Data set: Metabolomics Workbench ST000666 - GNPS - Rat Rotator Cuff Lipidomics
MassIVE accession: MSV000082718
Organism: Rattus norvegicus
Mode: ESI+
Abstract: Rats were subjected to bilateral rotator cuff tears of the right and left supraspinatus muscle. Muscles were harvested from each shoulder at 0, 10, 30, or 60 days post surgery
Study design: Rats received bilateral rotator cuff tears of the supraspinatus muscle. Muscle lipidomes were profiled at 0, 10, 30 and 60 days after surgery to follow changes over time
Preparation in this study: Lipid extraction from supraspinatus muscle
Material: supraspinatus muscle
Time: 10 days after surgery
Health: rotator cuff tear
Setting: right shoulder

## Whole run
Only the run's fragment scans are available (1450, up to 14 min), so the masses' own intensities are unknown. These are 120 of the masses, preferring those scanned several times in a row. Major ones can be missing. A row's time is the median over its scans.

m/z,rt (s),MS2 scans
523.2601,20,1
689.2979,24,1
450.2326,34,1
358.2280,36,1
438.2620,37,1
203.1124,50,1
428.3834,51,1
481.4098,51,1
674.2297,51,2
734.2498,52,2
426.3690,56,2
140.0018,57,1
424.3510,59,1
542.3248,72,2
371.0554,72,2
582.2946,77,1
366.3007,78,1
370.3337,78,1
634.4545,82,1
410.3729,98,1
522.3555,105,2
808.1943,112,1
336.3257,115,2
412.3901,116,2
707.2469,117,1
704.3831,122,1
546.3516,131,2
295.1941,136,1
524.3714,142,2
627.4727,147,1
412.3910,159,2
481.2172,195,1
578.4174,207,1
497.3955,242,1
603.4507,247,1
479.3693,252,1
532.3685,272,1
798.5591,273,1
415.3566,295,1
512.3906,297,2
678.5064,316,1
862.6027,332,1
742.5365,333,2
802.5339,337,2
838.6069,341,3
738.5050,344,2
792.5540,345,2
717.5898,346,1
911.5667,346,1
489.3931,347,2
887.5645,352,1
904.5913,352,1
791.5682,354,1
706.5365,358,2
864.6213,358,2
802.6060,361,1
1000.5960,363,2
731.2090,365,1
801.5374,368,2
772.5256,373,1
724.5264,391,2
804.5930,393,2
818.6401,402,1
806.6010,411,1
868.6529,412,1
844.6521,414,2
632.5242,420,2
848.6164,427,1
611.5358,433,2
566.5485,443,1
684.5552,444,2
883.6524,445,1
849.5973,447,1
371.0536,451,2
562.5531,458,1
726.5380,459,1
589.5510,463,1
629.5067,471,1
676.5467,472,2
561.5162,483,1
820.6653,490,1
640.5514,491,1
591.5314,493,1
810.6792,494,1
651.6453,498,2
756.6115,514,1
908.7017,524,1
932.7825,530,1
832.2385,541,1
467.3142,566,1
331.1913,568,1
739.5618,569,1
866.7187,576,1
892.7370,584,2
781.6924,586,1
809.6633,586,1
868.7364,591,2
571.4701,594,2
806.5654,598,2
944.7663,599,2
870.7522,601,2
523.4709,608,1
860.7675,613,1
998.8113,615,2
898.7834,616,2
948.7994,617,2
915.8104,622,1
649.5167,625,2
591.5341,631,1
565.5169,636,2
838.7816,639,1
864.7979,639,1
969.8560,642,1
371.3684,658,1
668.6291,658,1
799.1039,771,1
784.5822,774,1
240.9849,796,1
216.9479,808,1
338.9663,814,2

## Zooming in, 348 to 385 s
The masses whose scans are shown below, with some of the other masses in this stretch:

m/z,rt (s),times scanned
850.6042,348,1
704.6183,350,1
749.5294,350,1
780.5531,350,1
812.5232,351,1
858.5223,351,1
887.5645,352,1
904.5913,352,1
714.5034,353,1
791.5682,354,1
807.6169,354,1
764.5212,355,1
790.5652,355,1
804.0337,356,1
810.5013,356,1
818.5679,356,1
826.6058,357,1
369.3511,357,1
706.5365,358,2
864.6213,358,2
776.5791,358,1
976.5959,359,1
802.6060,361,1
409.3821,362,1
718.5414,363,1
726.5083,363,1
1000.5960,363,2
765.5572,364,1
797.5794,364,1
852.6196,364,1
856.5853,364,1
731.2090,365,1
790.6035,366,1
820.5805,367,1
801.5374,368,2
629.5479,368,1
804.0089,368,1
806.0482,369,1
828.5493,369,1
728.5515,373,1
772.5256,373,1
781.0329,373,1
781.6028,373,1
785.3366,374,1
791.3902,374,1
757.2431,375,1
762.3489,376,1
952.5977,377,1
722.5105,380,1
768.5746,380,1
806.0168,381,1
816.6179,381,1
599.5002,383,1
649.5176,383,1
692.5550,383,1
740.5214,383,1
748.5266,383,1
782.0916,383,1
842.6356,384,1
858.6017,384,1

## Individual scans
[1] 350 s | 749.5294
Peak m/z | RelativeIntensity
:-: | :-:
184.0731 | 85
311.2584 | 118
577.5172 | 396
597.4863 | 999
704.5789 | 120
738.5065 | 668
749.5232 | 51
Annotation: Ion formula probably C40H78O10P+.
Peaks: 577.5172: C37H69O4+; 311.2584: C19H35O3+

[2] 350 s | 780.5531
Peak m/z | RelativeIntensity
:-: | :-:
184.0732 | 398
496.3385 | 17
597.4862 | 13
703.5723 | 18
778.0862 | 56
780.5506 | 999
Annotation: Fragments are those of a phosphatidylcholine. Mass fits PC 36:5, C44H78NO8P, as [M+H]+.
Peaks: 780.5506: C44H79NO8P+ precursor; 496.3385: C24H51NO7P+; 184.0732: C5H15NO4P+

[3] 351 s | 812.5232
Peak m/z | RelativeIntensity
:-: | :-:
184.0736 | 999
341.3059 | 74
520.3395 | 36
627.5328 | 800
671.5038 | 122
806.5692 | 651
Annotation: Ion formula probably C47H75NO8P+. This scan alone may not settle the call.
Peaks: 671.5038: C45H67O4+; 627.5328: C41H71O4+; 341.3059: C21H41O3+; 184.0736: C5H15NO4P+

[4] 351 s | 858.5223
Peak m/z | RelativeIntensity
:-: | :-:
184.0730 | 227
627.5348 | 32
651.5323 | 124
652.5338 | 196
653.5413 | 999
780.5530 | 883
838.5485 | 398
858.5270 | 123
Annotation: Ion formula C46H78NNaO10P+; adduct and structure open. This ion alone may not settle the call.

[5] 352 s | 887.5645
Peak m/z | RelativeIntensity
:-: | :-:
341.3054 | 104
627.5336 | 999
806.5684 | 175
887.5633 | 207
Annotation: Tentatively the lipid PI 38:4 (C47H83O13P, [M+H]+).
Peaks: 887.5633: C47H84O13P+ precursor; 627.5336: C41H71O4+; 341.3054: C21H41O3+

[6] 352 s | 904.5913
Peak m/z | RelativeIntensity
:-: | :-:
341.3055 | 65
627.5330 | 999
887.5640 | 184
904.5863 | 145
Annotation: Comes out with scan 5, and together they fit one molecule, C47H83O13P, as [M+H]+ there and [M+NH4]+ here. The ion is then C47H87NO13P+.
Peaks: 904.5863: C47H87NO13P+ precursor; 887.5640: C47H84O13P+ (NH3 lost); 627.5330: C41H71O4+; 341.3055: C21H41O3+

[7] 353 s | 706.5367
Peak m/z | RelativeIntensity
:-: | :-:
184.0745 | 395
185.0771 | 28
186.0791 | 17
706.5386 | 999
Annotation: [M+H]+ of PC 30:0, C38H76NO8P (rule-based lipid annotation). Only the total of carbons and double bonds is known.
Peaks: 706.5386: C38H77NO8P+ precursor; 184.0745: C5H15NO4P+

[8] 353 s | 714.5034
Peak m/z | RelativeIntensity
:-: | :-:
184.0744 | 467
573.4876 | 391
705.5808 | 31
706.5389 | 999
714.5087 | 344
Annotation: Ion formula probably C39H73NO8P+. This scan alone may not settle the call.

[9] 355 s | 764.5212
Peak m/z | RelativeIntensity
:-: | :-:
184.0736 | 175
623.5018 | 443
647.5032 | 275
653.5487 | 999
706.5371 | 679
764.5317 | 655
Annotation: Ion formula C43H75NO8P+; adduct and structure open.

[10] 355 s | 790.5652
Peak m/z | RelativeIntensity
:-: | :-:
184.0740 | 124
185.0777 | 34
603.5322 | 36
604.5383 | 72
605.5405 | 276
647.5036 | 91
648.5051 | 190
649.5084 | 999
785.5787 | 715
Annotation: Tentatively the lipid PC O-36:4 (C44H82NO7P, [M+Na]+). This ion alone may not settle the call.

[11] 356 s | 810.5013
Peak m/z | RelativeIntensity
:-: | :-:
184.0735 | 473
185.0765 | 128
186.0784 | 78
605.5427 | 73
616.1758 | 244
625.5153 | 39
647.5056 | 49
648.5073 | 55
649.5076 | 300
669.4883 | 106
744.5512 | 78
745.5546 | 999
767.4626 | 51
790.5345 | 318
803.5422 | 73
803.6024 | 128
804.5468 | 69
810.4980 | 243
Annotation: Ion formula probably C45H74NNaO8P+. This ion alone may not settle the call.

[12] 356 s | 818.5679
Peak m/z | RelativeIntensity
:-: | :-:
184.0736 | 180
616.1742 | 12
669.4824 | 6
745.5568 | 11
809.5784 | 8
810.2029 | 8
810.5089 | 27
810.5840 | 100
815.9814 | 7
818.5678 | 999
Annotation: Ion formula probably C47H81NO8P+.
Peaks: 818.5678: C47H81NO8P+ precursor; 745.5568: C45H78O6P+ (C2H3NO2 lost); 184.0736: C5H15NO4P+

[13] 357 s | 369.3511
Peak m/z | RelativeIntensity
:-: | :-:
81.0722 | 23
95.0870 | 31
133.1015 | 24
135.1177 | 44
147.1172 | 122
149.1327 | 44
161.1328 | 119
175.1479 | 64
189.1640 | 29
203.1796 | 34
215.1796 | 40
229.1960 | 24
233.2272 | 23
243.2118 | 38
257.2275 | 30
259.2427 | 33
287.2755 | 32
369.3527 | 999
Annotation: Ion formula C27H45+; adduct and structure open. Class: Steroids and steroid derivatives.
Peaks: 369.3527: C27H45+ precursor; 259.2427: C19H31+; 257.2275: C19H29+; 243.2118: C18H27+; 233.2272: C17H29+; 229.1960: C17H25+; 215.1796: C16H23+; 203.1796: C15H23+; 189.1640: C14H21+; 175.1479: C13H19+; 161.1328: C12H17+; 149.1327: C11H17+; 147.1172: C11H15+; 135.1177: C10H15+; 133.1015: C10H13+

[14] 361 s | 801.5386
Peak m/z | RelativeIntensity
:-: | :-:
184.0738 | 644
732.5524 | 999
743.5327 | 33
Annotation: Ion formula probably C42H78N2O10P+.

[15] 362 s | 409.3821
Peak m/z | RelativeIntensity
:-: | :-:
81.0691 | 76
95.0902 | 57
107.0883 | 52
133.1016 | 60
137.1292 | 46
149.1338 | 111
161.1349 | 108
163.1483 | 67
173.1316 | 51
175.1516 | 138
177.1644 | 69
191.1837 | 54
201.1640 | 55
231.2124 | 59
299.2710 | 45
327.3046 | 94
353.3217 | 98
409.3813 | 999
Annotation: Ion formula probably C30H49+.

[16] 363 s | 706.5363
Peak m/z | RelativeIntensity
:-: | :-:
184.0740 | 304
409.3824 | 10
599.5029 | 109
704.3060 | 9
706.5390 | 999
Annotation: Fragments are those of a phosphatidylcholine. Mass fits PC 30:0, C38H76NO8P, as [M+H]+. Sum composition; the individual chains are not resolved.
Peaks: 706.5390: C38H77NO8P+ precursor; 184.0740: C5H15NO4P+

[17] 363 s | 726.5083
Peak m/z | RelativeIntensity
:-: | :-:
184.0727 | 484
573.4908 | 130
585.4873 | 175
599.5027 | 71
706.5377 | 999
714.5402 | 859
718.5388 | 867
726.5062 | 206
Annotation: Ion formula C40H73NO8P+; adduct and structure open. This scan alone may not settle the call. Some main peaks are unassigned, so the spectrum may be mixed.

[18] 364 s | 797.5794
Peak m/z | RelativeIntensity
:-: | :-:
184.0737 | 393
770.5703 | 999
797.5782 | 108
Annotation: Ion formula probably C44H82N2O8P+. Class: Glycerophospholipids.
Peaks: 797.5782: C44H82N2O8P+ precursor; 770.5703: C43H81NO8P+ (HCN lost); 184.0737: C5H15NO4P+

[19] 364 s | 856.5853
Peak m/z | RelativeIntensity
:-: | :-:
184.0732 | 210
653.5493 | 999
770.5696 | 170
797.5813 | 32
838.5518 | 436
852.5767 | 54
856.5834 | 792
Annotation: Ion formula probably C50H83NO8P+. This scan alone may not settle the call.

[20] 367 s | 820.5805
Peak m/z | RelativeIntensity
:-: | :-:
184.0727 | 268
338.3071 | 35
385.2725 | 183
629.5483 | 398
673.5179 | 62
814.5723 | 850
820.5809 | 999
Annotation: Ion formula probably C47H83NO8P+.

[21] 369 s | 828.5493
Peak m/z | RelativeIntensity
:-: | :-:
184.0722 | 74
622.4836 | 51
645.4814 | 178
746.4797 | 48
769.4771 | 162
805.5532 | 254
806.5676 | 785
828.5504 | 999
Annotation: Ion formula probably C46H80NNaO8P+.

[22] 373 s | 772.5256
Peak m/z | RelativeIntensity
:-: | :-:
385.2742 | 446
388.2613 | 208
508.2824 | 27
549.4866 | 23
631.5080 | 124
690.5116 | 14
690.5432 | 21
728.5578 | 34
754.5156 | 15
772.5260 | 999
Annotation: Probably PE O-40:9, C45H74NO7P, as [M+H]+.
Peaks: 772.5260: C45H75NO7P+ precursor; 631.5080: C43H67O3+; 549.4866: C35H65O4+; 508.2824: C27H43NO6P+; 388.2613: C20H39NO4P+; 385.2742: C25H37O3+

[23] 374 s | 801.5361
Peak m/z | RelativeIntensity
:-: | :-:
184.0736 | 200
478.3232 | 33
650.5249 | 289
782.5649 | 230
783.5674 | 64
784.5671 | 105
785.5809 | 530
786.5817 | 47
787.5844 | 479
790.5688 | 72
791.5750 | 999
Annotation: Ion formula probably C45H79NaO8P+. This ion alone may not settle the call. Some main peaks are unassigned, so the spectrum may be mixed.

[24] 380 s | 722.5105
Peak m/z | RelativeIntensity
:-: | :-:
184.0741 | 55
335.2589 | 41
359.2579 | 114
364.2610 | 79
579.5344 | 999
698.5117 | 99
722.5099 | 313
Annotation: Ion formula C41H73NO7P+; adduct and structure open. Class: Glycerophospholipids.
Peaks: 722.5099: C41H73NO7P+ precursor; 579.5344: C37H71O4+; 364.2610: C18H39NO4P+; 359.2579: C23H35O3+; 335.2589: C21H35O3+; 184.0741: C5H15NO4P+

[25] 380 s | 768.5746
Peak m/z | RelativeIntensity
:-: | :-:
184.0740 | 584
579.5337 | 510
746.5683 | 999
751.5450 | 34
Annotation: Ion formula probably C40H83NO10P+.
Peaks: 579.5337: C37H71O4+; 184.0740: C5H15NO4P+

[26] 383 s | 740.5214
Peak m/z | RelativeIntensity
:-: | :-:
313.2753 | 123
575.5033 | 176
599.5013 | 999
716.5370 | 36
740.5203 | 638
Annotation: Level 3: PE 36:4 | C41H74NO8P | [M+H]+. Sum composition; the individual chains are not resolved.
Peaks: 740.5203: C41H75NO8P+ precursor; 599.5013: C39H67O4+; 575.5033: C37H67O4+; 313.2753: C19H37O3+

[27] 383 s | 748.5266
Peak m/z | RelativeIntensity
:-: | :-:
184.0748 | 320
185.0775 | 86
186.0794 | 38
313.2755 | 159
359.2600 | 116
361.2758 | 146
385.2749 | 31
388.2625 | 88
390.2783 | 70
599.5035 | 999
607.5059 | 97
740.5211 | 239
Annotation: Ion formula C43H75NO7P+; adduct and structure open. Class: Glycerophospholipids.
Peaks: 599.5035: C39H67O4+; 361.2758: C23H37O3+; 359.2600: C23H35O3+; 313.2755: C19H37O3+; 184.0748: C12H10NO+

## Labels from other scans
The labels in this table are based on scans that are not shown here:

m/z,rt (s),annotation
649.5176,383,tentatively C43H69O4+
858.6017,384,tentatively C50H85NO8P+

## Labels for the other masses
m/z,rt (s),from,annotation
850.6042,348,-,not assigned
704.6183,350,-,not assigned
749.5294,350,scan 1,tentatively C40H78O10P+
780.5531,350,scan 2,"PC 36:5, C44H78NO8P [M+H]+"
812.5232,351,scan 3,tentatively C47H75NO8P+
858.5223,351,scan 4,probably C46H78NNaO10P+
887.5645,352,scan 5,"tentatively PI 38:4, C47H83O13P [M+H]+"
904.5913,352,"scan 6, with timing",probably [M+NH4]+ of the molecule that gives 887.5645 (tentatively PI 38:4)
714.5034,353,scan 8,tentatively C39H73NO8P+
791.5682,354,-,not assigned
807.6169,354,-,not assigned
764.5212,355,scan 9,probably C43H75NO8P+
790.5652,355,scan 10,"tentatively PC O-36:4, C44H82NO7P [M+Na]+"
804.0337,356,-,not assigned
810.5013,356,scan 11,tentatively C45H74NNaO8P+
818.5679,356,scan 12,tentatively C47H81NO8P+
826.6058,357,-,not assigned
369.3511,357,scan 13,C27H45+
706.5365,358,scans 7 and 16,"PC 30:0, C38H76NO8P [M+H]+"
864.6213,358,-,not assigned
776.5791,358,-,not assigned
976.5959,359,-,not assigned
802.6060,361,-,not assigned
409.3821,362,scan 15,tentatively C30H49+
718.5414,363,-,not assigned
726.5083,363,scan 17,probably C40H73NO8P+ (the spectrum may be mixed)
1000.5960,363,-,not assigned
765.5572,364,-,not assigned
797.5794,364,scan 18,tentatively C44H82N2O8P+
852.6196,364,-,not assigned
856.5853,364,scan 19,tentatively C50H83NO8P+
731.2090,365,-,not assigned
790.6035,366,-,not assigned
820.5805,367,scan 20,tentatively C47H83NO8P+
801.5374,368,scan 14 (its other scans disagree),tentatively C42H78N2O10P+
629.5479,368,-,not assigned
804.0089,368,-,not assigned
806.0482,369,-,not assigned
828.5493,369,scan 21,tentatively C46H80NNaO8P+
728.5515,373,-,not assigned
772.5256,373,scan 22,"likely PE O-40:9, C45H74NO7P [M+H]+"
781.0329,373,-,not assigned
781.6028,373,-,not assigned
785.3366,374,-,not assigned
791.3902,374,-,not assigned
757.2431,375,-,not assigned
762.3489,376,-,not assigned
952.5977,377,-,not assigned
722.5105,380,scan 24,C41H73NO7P+
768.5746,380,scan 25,tentatively C40H83NO10P+
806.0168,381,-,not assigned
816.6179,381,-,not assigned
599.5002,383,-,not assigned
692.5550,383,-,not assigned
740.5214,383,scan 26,"PE 36:4, C41H74NO8P [M+H]+"
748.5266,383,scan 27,C43H75NO7P+
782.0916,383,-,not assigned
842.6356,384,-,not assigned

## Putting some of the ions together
- At 352 s, 2 masses probably come from one molecule, tentatively PI 38:4 (C47H83O13P): 887.5645 [M+H]+ and 904.5913 [M+NH4]+.